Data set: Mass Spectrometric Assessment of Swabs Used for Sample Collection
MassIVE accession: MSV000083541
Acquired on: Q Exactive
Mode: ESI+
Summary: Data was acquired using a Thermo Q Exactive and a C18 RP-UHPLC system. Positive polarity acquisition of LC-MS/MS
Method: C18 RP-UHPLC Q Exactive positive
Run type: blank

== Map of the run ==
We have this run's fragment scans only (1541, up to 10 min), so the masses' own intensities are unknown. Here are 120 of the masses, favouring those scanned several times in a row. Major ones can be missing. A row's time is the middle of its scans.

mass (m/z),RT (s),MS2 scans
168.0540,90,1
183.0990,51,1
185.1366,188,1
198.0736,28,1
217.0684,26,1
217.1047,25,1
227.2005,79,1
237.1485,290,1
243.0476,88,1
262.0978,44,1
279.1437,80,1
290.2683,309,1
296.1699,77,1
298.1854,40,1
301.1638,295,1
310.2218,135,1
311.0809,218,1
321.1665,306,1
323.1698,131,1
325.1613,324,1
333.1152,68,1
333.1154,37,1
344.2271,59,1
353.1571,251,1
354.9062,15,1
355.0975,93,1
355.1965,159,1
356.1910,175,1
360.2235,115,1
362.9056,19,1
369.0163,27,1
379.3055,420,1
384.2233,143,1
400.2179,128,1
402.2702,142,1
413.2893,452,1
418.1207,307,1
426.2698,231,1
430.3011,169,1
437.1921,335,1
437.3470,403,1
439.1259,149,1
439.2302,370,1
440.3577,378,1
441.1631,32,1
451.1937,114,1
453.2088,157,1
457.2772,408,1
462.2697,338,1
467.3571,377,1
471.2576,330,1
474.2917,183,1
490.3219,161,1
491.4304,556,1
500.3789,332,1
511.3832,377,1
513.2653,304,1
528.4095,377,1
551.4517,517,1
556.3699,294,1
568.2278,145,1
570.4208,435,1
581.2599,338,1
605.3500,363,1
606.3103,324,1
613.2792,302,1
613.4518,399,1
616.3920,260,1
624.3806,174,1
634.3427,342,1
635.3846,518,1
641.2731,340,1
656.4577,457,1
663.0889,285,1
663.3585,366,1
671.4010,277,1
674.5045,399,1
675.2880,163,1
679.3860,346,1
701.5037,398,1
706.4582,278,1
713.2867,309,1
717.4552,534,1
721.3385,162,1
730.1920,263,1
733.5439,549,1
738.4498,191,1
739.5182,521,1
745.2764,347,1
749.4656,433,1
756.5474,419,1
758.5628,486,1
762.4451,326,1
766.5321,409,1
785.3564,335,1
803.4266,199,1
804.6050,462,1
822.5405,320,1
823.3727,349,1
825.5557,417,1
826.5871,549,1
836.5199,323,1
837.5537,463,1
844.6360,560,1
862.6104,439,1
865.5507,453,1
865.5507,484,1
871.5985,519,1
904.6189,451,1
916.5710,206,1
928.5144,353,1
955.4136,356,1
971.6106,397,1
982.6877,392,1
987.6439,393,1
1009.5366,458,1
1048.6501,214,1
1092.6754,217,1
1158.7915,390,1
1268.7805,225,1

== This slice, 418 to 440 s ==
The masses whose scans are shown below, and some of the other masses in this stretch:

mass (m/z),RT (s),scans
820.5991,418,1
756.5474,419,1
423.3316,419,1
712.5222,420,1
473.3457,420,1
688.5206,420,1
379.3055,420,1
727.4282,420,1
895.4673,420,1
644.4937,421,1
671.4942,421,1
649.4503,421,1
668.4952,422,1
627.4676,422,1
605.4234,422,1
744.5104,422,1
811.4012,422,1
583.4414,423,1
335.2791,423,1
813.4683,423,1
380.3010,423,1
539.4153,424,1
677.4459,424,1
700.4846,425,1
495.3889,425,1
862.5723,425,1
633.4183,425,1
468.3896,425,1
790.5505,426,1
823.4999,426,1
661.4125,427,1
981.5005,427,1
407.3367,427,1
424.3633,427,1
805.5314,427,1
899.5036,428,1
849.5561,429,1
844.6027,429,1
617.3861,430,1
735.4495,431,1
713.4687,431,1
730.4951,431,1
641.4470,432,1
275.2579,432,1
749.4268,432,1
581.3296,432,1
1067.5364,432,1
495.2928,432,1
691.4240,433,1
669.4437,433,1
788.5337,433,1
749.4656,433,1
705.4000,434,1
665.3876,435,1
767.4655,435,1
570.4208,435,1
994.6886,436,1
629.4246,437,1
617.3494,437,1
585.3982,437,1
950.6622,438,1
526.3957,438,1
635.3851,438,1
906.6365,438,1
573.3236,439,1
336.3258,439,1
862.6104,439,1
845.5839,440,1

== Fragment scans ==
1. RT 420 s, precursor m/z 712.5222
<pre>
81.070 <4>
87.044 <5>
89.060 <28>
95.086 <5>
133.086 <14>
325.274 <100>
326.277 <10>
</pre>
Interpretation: Ion C36H74NO12+, likely [M+NH4]+ of C36H70O12; structure open. (p = 0.75).
Peaks:
- 81.070: C6H9+
- 87.044: C4H7O2+
- 89.060: C4H9O2+
- 95.086: C7H11+
- 325.274: C20H37O3+

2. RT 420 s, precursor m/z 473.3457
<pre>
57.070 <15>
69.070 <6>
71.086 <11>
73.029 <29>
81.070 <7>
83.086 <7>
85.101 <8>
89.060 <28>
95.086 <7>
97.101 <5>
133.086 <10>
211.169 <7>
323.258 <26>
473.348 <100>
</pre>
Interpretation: By mass alone: 97.101 C7H13+, 95.086 C7H11+, 89.060 C4H9O2+, 85.101 C6H13+, 83.086 C6H11+, 81.070 C6H9+, 73.029 C3H5O2+, 71.086 C5H11+, 69.070 C5H9+, 57.070 C4H9+. Possible markers: 89.060 (polyethylene glycol unit).

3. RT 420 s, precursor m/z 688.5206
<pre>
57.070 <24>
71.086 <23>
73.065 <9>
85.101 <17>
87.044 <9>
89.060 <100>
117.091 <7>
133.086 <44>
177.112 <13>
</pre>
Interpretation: Tentatively CCCCCCCCCCCCOCCOCCOCCOCCOCCOCCOCCOCCOCCOCCOCCO or a related isomer (C34H70O12, [M+NH4]+). (p = 0.57). Class: Organooxygen compounds.
Peaks:
- 57.070: C4H9+
- 71.086: C5H11+
- 73.065: C4H9O+
- 85.101: C6H13+
- 87.044: C4H7O2+
- 89.060: C4H9O2+
- 117.091: C6H13O2+

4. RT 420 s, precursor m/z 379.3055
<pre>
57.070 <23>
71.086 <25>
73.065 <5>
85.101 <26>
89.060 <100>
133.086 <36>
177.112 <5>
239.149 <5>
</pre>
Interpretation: Tentatively 2-[2-[2-[2-(2-decoxyethoxy)ethoxy]ethoxy]ethoxy]ethanol, CCCCCCCCCCOCCOCCOCCOCCOCCO or a related isomer (C20H42O6, [M+H]+). (p = 0.53). Class: Organooxygen compounds.
Ranked candidates for C20H42O6 [M+H]+:
- 2-[2-[2-[2-(2-decoxyethoxy)ethoxy]ethoxy]ethoxy]ethanol, CCCCCCCCCCOCCOCCOCCOCCOCCO: 0.37
- CCCCCCC(C)CCOCCOCCOCCOCCOCCO: 0.03
- none of these: 0.60
Peaks:
- 57.070: C4H9+
- 71.086: C5H11+
- 73.065: C4H9O+
- 85.101: C6H13+
- 89.060: C4H9O2+
- 239.149: C10H23O6+

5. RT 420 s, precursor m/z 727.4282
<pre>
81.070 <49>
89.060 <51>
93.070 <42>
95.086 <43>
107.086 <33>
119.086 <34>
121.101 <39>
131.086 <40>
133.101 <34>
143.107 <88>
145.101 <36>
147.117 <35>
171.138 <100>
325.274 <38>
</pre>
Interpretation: By mass alone: 171.138 C10H19O2+, 147.117 C11H15+, 145.101 C11H13+, 143.107 C8H15O2+, 121.101 C9H13+, 119.086 C9H11+, 107.086 C8H11+, 95.086 C7H11+, 93.070 C7H9+, 89.060 C4H9O2+, 81.070 C6H9+. Possible markers: 89.060 (polyethylene glycol unit). Ranked ion formulas (unconfirmed): C38H63O13+ 0.13.

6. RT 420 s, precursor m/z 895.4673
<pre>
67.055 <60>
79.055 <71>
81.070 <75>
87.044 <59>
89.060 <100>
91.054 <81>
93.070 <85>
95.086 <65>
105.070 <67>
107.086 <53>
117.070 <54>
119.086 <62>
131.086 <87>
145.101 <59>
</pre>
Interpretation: By mass alone: 145.101 C11H13+, 119.086 C9H11+, 117.070 C9H9+, 107.086 C8H11+, 105.070 C8H9+, 95.086 C7H11+, 93.070 C7H9+, 91.054 C7H7+, 89.060 C4H9O2+, 87.044 C4H7O2+, 81.070 C6H9+, 79.055 C6H7+, 67.055 C5H7+. Possible markers: 91.054 (benzyl or tropylium), 89.060 (polyethylene glycol unit).

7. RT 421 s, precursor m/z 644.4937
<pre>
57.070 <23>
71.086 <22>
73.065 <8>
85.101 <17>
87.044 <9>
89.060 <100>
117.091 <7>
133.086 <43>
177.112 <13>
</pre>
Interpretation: Tentatively CCCCCCCCCCCCOCCOCCOCCOCCOCCOCCOCCOCCOCCOCCO or a related isomer (C32H66O11, [M+NH4]+). (p = 0.53). Class: Organooxygen compounds.
Peaks:
- 57.070: C4H9+
- 71.086: C5H11+
- 73.065: C4H9O+
- 85.101: C6H13+
- 87.044: C4H7O2+
- 89.060: C4H9O2+
- 117.091: C6H13O2+

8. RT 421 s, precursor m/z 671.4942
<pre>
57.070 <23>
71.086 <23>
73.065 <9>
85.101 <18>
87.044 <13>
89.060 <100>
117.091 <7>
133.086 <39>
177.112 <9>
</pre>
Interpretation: Comes out with scan 3, and the two masses fit one molecule, C34H70O12, as [M+NH4]+ there and [M+H]+ here. Tentatively CCCCCCCCCCCCOCCOCCOCCOCCOCCOCCOCCOCCOCCOCCOCCO or a related isomer (C34H70O12, [M+H]+). (p = 0.52). Class: Organooxygen compounds.
Peaks:
- 57.070: C4H9+
- 71.086: C5H11+
- 73.065: C4H9O+
- 85.101: C6H13+
- 87.044: C4H7O2+
- 89.060: C4H9O2+
- 117.091: C6H13O2+

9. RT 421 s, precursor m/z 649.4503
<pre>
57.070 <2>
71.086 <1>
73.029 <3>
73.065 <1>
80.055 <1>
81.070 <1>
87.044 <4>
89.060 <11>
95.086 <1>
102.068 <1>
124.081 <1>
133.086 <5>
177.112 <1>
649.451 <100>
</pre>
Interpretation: Appears at about the same time as scan 7, and together they fit one molecule, C32H66O11, as [M+NH4]+ there and [M+Na]+ here. That would make the ion C32H66NaO11+.
Peaks:
- 57.070: C4H9+
- 71.086: C5H11+
- 73.029: C3H5O2+
- 73.065: C4H9O+
- 81.070: C6H9+
- 87.044: C4H7O2+
- 89.060: C4H9O2+
- 95.086: C7H11+
- 649.451: C32H66NaO11+ precursor

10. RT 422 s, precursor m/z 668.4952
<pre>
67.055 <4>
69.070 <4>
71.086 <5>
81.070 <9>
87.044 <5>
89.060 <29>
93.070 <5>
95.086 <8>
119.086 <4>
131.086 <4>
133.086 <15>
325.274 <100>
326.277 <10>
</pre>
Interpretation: Ion C34H70NO11+, likely [M+NH4]+ of C34H66O11; structure open. (p = 0.78).
Peaks:
- 67.055: C5H7+
- 69.070: C5H9+
- 71.086: C5H11+
- 81.070: C6H9+
- 87.044: C4H7O2+
- 89.060: C4H9O2+
- 93.070: C7H9+
- 95.086: C7H11+
- 119.086: C9H11+
- 325.274: C20H37O3+

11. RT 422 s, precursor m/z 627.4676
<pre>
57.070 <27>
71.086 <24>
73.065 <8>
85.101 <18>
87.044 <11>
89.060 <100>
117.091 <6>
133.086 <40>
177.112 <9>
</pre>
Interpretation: Comes out with scan 7, and together they fit one molecule, C32H66O11, as [M+NH4]+ there and [M+H]+ here. Tentatively CCCCCCCCCCCCOCCOCCOCCOCCOCCOCCOCCOCCOCCOCCO or a related isomer (C32H66O11, [M+H]+). (p = 0.54). Class: Organooxygen compounds.
Peaks:
- 57.070: C4H9+
- 71.086: C5H11+
- 73.065: C4H9O+
- 85.101: C6H13+
- 87.044: C4H7O2+
- 89.060: C4H9O2+
- 117.091: C6H13O2+

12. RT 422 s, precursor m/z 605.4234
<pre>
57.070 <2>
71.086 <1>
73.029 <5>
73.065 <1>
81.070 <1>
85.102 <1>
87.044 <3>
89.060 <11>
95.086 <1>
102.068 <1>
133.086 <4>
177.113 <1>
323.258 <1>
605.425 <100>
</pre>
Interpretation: Likely Polidocanol, CCCCCCCCCCCCOCCOCCOCCOCCOCCOCCOCCOCCOCCO or a close isomer (C30H62O10, [M+Na]+). (p = 0.74). Class: Organooxygen compounds. Another ion of the same compound would help confirm this.
Peaks:
- 57.070: C4H9+
- 71.086: C5H11+
- 73.029: C3H5O2+
- 73.065: C4H9O+
- 81.070: C6H9+
- 85.102: C6H13+
- 87.044: C4H7O2+
- 89.060: C4H9O2+
- 95.086: C7H11+
- 323.258: C20H35O3+
- 605.425: C30H62NaO10+ precursor

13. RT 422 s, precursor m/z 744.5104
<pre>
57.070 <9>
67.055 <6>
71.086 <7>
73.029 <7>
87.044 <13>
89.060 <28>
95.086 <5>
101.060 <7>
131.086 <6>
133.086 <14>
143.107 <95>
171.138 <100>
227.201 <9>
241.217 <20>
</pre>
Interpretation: Tentatively CCCCCCCC(=O)OCCOCCOCCOCCOCCOCCOCCOCCOCCOCCOCCOC(=O)CCCCC or a related isomer (C36H70O14, [M+NH4]+). (p = 0.51).
Ranked candidates for C36H70O14 [M+NH4]+:
- CCCCCCCC(=O)OCCOCCOCCOCCOCCOCCOCCOCCOCCOCCOCCOC(=O)CCCCC: 0.20
- CCCCCC(=O)OCCOCCOCCOCCOCCOCCOCCOCCOCCOCCOCCOC(=O)C(CC)CCCC: 0.15
- none of these: 0.65
Peaks:
- 57.070: C4H9+
- 67.055: C5H7+
- 71.086: C5H11+
- 73.029: C3H5O2+
- 87.044: C4H7O2+
- 89.060: C4H9O2+
- 95.086: C7H11+
- 101.060: C5H9O2+
- 143.107: C8H15O2+
- 171.138: C10H19O2+
- 227.201: C14H27O2+
- 241.217: C15H29O2+

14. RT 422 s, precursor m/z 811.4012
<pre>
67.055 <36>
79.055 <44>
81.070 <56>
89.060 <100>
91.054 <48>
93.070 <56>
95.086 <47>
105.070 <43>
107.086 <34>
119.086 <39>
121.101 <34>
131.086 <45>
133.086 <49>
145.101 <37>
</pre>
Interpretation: By mass alone: 145.101 C11H13+, 121.101 C9H13+, 119.086 C9H11+, 107.086 C8H11+, 105.070 C8H9+, 95.086 C7H11+, 93.070 C7H9+, 91.054 C7H7+, 89.060 C4H9O2+, 81.070 C6H9+, 79.055 C6H7+, 67.055 C5H7+. Possible markers: 91.054 (benzyl or tropylium), 89.060 (polyethylene glycol unit).

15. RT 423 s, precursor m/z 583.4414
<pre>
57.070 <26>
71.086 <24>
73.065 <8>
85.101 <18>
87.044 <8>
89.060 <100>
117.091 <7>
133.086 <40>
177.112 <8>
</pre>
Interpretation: Appears at about the same time as scan 12, and the two masses fit one molecule, C30H62O10, as [M+Na]+ there and [M+H]+ here. Likely Polidocanol, CCCCCCCCCCCCOCCOCCOCCOCCOCCOCCOCCOCCOCCO or a close isomer (C30H62O10, [M+H]+). (p = 0.87). Class: Organooxygen compounds.
Peaks:
- 57.070: C4H9+
- 71.086: C5H11+
- 73.065: C4H9O+
- 85.101: C6H13+
- 87.044: C4H7O2+
- 89.060: C4H9O2+
- 117.091: C6H13O2+

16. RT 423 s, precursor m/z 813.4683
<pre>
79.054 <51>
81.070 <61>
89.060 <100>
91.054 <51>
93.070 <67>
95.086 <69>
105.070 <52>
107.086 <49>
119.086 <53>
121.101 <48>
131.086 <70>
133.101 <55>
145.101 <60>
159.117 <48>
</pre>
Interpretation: By mass alone: 159.117 C12H15+, 145.101 C11H13+, 121.101 C9H13+, 119.086 C9H11+, 107.086 C8H11+, 105.070 C8H9+, 95.086 C7H11+, 93.070 C7H9+, 91.054 C7H7+, 89.060 C4H9O2+, 81.070 C6H9+, 79.054 C6H7+. Possible markers: 91.054 (benzyl or tropylium), 89.060 (polyethylene glycol unit).

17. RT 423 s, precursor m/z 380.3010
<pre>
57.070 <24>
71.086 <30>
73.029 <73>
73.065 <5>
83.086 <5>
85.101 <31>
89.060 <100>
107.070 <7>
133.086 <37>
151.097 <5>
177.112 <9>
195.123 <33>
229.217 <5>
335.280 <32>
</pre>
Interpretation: Ion C19H42NO6+, likely [M+NH4]+ of C19H38O6; structure open. (p = 0.98). Class: Carboxylic acids and derivatives.
Ranked candidates for C19H38O6 [M+NH4]+:
- CCCCCCCCCCOCCOCCOCCOCCOC=O (in silico): 0.18
- none of these: 0.82
Peaks:
- 57.070: C4H9+
- 71.086: C5H11+
- 73.029: C3H5O2+
- 73.065: C4H9O+
- 83.086: C6H11+
- 85.101: C6H13+
- 89.060: C4H9O2+
- 107.070: C4H11O3+
- 151.097: C6H15O4+
- 195.123: C8H19O5+
- 229.217: C14H29O2+
- 335.280: C18H39O5+

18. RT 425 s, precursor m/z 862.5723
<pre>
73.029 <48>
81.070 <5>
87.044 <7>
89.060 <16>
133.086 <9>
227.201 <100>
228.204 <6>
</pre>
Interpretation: By mass alone: 89.060 C4H9O2+, 87.044 C4H7O2+, 73.029 C3H5O2+. Possible markers: 89.060 (polyethylene glycol unit).

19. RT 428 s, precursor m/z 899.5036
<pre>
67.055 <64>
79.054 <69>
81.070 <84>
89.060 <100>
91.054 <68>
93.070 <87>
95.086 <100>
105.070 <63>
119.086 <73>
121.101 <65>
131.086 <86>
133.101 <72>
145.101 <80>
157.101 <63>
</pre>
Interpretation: By mass alone: 157.101 C12H13+, 145.101 C11H13+, 121.101 C9H13+, 119.086 C9H11+, 105.070 C8H9+, 95.086 C7H11+, 93.070 C7H9+, 91.054 C7H7+, 89.060 C4H9O2+, 81.070 C6H9+, 79.054 C6H7+, 67.055 C5H7+. Possible markers: 91.054 (benzyl or tropylium), 89.060 (polyethylene glycol unit).

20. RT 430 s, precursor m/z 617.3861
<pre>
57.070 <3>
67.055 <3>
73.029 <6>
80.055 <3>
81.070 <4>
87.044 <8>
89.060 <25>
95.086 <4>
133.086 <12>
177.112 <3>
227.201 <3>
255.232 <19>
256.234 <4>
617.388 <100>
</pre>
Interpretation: Ion C30H58NaO11+, likely [M+Na]+ of C30H58O11; structure open. (p = 0.91). Class: Fatty Acyls. Another ion of the same compound would help confirm this.
Peaks:
- 57.070: C4H9+
- 67.055: C5H7+
- 73.029: C3H5O2+
- 81.070: C6H9+
- 87.044: C4H7O2+
- 89.060: C4H9O2+
- 95.086: C7H11+
- 227.201: C14H27O2+
- 255.232: C16H31O2+
- 617.388: C30H58NaO11+ precursor

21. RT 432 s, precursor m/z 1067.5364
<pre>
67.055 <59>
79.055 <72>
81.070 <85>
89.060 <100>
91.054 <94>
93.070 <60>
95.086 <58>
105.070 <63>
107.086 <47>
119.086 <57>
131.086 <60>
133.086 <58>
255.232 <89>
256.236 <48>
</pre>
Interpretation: By mass alone: 119.086 C9H11+, 107.086 C8H11+, 105.070 C8H9+, 95.086 C7H11+, 93.070 C7H9+, 91.054 C7H7+, 89.060 C4H9O2+, 81.070 C6H9+, 79.055 C6H7+, 67.055 C5H7+. Possible markers: 91.054 (benzyl or tropylium), 89.060 (polyethylene glycol unit).

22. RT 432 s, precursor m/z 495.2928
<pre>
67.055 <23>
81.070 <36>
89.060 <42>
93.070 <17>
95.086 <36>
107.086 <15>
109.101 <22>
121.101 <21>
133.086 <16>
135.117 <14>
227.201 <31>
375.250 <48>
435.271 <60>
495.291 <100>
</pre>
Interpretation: Ion C25H44NaO8+, likely [M+Na]+ of C25H44O8; structure open. (p = 0.93).
Peaks:
- 67.055: C5H7+
- 81.070: C6H9+
- 89.060: C4H9O2+
- 93.070: C7H9+
- 95.086: C7H11+
- 107.086: C8H11+
- 109.101: C8H13+
- 121.101: C9H13+
- 135.117: C10H15+
- 227.201: C14H27O2+
- 375.250: C21H36NaO4+
- 495.291: C25H44NaO8+ precursor

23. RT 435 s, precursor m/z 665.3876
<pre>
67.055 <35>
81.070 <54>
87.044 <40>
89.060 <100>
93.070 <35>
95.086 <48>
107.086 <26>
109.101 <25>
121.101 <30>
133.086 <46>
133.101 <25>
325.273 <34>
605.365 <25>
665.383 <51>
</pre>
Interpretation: By mass alone: 121.101 C9H13+, 109.101 C8H13+, 107.086 C8H11+, 95.086 C7H11+, 93.070 C7H9+, 89.060 C4H9O2+, 87.044 C4H7O2+, 81.070 C6H9+, 67.055 C5H7+. Possible markers: 89.060 (polyethylene glycol unit). Ranked ion formulas (unconfirmed): C34H58NaO11+ 0.22.

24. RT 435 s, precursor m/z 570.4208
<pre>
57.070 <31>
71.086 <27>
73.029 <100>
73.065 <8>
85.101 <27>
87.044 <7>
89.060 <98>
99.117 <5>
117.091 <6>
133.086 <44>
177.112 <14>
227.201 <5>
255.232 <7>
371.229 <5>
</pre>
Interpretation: Ion C28H60NO10+, likely [M+NH4]+ of C28H56O10; structure open. (p = 0.89).
Ranked candidates for C28H56O10 [M+NH4]+:
- CCCCCCCCCCCC(=O)OCCOCCOCCOCCOCCOCCOCCOCCO: 0.25
- none of these: 0.75
Peaks:
- 57.070: C4H9+
- 71.086: C5H11+
- 73.029: C3H5O2+
- 73.065: C4H9O+
- 85.101: C6H13+
- 87.044: C4H7O2+
- 89.060: C4H9O2+
- 99.117: C7H15+
- 117.091: C6H13O2+
- 227.201: C14H27O2+
- 255.232: C16H31O2+
- 371.229: C16H35O9+

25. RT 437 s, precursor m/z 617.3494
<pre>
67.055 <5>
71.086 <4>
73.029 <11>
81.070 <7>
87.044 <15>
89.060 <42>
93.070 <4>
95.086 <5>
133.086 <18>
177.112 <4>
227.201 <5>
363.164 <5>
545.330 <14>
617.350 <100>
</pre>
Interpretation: By mass alone: 95.086 C7H11+, 93.070 C7H9+, 89.060 C4H9O2+, 87.044 C4H7O2+, 81.070 C6H9+, 73.029 C3H5O2+, 71.086 C5H11+, 67.055 C5H7+. Possible markers: 89.060 (polyethylene glycol unit).

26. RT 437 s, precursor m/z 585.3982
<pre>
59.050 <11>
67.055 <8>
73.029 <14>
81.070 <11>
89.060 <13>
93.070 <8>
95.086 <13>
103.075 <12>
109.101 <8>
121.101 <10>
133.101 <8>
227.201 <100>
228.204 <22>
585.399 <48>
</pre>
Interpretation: By mass alone: 121.101 C9H13+, 109.101 C8H13+, 103.075 C5H11O2+, 95.086 C7H11+, 93.070 C7H9+, 89.060 C4H9O2+, 81.070 C6H9+, 73.029 C3H5O2+, 67.055 C5H7+, 59.050 C3H7O+. Ranked ion formulas (unconfirmed): C32H57O9+ 0.17.

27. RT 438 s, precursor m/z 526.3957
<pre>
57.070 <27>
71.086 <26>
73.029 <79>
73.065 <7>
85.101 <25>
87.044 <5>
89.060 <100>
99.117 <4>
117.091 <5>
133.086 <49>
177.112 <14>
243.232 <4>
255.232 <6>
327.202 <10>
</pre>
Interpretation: Ion C26H56NO9+, likely [M+NH4]+ of C26H52O9; structure open. (p = 0.94). Class: Carboxylic acids and derivatives.
Ranked candidates for C26H52O9 [M+NH4]+:
- CCCCCCCCCCCOCCOCCOCCOCCOCCOCCOCCOC=O (in silico): 0.09
- CCCCCCCCCCCC(=O)OCCOCCOCCOCCOCCOCCOCCO: 0.06
- none of these: 0.85
Peaks:
- 57.070: C4H9+
- 71.086: C5H11+
- 73.029: C3H5O2+
- 73.065: C4H9O+
- 85.101: C6H13+
- 87.044: C4H7O2+
- 89.060: C4H9O2+
- 99.117: C7H15+
- 117.091: C6H13O2+
- 243.232: C15H31O2+
- 255.232: C16H31O2+
- 327.202: C14H31O8+

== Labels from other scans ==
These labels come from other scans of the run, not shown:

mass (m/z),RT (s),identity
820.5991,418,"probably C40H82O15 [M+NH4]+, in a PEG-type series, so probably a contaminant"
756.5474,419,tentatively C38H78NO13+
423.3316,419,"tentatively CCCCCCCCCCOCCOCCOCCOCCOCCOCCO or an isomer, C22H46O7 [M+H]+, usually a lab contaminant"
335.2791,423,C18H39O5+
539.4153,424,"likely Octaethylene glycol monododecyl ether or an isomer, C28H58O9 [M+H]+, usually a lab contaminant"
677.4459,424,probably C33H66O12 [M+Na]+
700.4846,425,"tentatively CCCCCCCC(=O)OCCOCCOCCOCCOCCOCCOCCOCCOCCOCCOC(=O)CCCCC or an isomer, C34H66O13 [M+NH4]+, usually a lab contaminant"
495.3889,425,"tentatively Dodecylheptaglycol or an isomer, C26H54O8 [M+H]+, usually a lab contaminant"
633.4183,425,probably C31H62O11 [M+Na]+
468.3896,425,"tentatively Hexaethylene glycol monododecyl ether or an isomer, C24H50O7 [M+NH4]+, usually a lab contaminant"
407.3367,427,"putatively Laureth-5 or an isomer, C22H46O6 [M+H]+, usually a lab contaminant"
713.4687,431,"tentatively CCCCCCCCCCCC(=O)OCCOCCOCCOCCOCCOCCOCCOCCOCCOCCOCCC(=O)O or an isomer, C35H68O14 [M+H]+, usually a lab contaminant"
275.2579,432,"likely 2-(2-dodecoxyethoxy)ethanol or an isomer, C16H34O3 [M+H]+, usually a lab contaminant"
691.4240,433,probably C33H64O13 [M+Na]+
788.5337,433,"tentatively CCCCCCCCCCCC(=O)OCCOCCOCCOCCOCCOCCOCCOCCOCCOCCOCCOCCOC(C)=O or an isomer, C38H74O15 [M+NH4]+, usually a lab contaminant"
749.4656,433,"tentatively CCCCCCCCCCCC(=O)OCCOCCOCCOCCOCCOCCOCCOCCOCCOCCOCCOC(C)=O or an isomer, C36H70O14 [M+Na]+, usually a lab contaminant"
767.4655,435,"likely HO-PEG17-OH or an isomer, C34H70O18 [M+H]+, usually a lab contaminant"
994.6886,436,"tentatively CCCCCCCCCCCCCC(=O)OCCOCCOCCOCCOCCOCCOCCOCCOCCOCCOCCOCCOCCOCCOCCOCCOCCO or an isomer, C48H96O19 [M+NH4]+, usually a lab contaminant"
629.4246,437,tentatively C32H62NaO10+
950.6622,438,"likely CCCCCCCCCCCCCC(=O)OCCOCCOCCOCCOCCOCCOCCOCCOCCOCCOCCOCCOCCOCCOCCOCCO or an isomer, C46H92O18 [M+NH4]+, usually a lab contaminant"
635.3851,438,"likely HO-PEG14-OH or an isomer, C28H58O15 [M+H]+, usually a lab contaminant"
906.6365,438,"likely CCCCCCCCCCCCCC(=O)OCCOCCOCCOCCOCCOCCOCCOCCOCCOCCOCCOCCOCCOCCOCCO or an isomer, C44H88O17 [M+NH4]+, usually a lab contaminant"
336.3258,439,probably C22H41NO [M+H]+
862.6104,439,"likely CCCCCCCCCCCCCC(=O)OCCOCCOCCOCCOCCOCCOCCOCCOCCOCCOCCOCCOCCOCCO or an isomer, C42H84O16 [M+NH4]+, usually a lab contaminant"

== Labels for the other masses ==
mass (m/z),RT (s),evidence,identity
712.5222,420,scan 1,probably C36H70O12 [M+NH4]+
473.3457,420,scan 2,unassigned
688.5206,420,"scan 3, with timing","probably [M+NH4]+ of the molecule that gives 671.4942 (C34H70O12), usually a lab contaminant"
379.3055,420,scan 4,"tentatively 2-[2-[2-[2-(2-decoxyethoxy)ethoxy]ethoxy]ethoxy]ethanol or an isomer, C20H42O6 [M+H]+, usually a lab contaminant"
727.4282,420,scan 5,unassigned
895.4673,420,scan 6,unassigned
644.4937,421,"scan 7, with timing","probably [M+NH4]+ of the molecule that gives 627.4676 (tentatively CCCCCCCCCCCCOCCOCCOCCOCCOCCOCCOCCOCCOCCOCCO or an isomer), usually a lab contaminant"
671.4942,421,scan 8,"tentatively CCCCCCCCCCCCOCCOCCOCCOCCOCCOCCOCCOCCOCCOCCOCCO or an isomer, C34H70O12 [M+H]+, usually a lab contaminant"
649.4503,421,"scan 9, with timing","probably [M+Na]+ of the molecule that gives 627.4676 (tentatively CCCCCCCCCCCCOCCOCCOCCOCCOCCOCCOCCOCCOCCOCCO or an isomer), usually a lab contaminant"
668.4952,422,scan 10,probably C34H66O11 [M+NH4]+
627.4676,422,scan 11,"tentatively CCCCCCCCCCCCOCCOCCOCCOCCOCCOCCOCCOCCOCCOCCO or an isomer, C32H66O11 [M+H]+, usually a lab contaminant"
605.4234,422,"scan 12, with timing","probably [M+Na]+ of the molecule that gives 583.4414 (likely Polidocanol or an isomer), usually a lab contaminant"
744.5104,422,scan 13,"tentatively CCCCCCCC(=O)OCCOCCOCCOCCOCCOCCOCCOCCOCCOCCOCCOC(=O)CCCCC or an isomer, C36H70O14 [M+NH4]+, usually a lab contaminant"
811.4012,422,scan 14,unassigned
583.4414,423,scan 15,"likely Polidocanol or an isomer, C30H62O10 [M+H]+, usually a lab contaminant"
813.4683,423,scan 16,unassigned
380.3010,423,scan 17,probably C19H38O6 [M+NH4]+
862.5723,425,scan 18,unassigned
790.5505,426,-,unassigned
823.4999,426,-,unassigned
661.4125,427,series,"likely an ethoxylated polymer, in a series 44.026 Da apart in neutral mass"
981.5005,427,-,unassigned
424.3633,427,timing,"probably [M+NH4]+ of the molecule that gives 407.3367 (putatively Laureth-5 or an isomer), usually a lab contaminant"
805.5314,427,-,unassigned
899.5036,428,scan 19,unassigned
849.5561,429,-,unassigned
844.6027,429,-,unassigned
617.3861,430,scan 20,"probably C30H58O11 [M+Na]+, in a PEG-type series, so probably a contaminant"
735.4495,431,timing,"probably [M+Na]+ of the molecule that gives 713.4687 (C35H68O14), usually a lab contaminant"
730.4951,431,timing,"probably [M+NH4]+ of the molecule that gives 713.4687 (C35H68O14), usually a lab contaminant"
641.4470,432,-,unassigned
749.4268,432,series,"likely an ethoxylated polymer, in a series 44.026 Da apart in neutral mass"
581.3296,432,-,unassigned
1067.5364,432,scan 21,unassigned
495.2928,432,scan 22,probably C25H44O8 [M+Na]+
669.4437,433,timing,probably [M+H]+ of the molecule that gives 691.4240 (C33H64O13)
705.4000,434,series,"likely an ethoxylated polymer, in a series 44.026 Da apart in neutral mass"
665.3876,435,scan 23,unassigned
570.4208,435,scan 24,probably C28H56O10 [M+NH4]+
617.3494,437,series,"likely an ethoxylated polymer, in a series 44.026 Da apart in neutral mass"
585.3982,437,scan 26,unassigned
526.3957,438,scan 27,probably C26H52O9 [M+NH4]+
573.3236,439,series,"likely an ethoxylated polymer, in a series 44.026 Da apart in neutral mass"
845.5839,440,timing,"probably [M+H]+ of the molecule that gives 862.6104 (C42H84O16), usually a lab contaminant"

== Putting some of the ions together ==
- At 421 s, 2 masses probably come from one molecule, tentatively CCCCCCCCCCCCOCCOCCOCCOCCOCCOCCOCCOCCOCCOCCOCCO or an isomer (C34H70O12), usually a lab contaminant: 671.4942 [M+H]+ and 688.5206 [M+NH4]+.
- At 422 s, 3 masses probably come from one molecule, tentatively CCCCCCCCCCCCOCCOCCOCCOCCOCCOCCOCCOCCOCCOCCO or an isomer (C32H66O11), usually a lab contaminant: 627.4676 [M+H]+, 649.4503 [M+Na]+ and 644.4937 [M+NH4]+.
- At 423 s, 2 masses probably come from one molecule, likely Polidocanol or an isomer (C30H62O10), usually a lab contaminant: 583.4414 [M+H]+ and 605.4234 [M+Na]+.
- At 427 s, 2 masses probably come from one molecule, putatively Laureth-5 or an isomer (C22H46O6), usually a lab contaminant: 407.3367 [M+H]+ and 424.3633 [M+NH4]+.
- At 431 s, 3 masses probably come from one molecule, tentatively CCCCCCCCCCCC(=O)OCCOCCOCCOCCOCCOCCOCCOCCOCCOCCOCCC(=O)O or an isomer (C35H68O14), usually a lab contaminant: 713.4687 [M+H]+, 735.4495 [M+Na]+ and 730.4951 [M+NH4]+.
- At 433 s, 2 masses probably come from one molecule, C33H64O13: 691.4240 [M+Na]+ and 669.4437 [M+H]+.
- At 439 s, 2 masses probably come from one molecule, likely CCCCCCCCCCCCCC(=O)OCCOCCOCCOCCOCCOCCOCCOCCOCCOCCOCCOCCOCCOCCO or an isomer (C42H84O16), usually a lab contaminant: 862.6104 [M+NH4]+ and 845.5839 [M+H]+.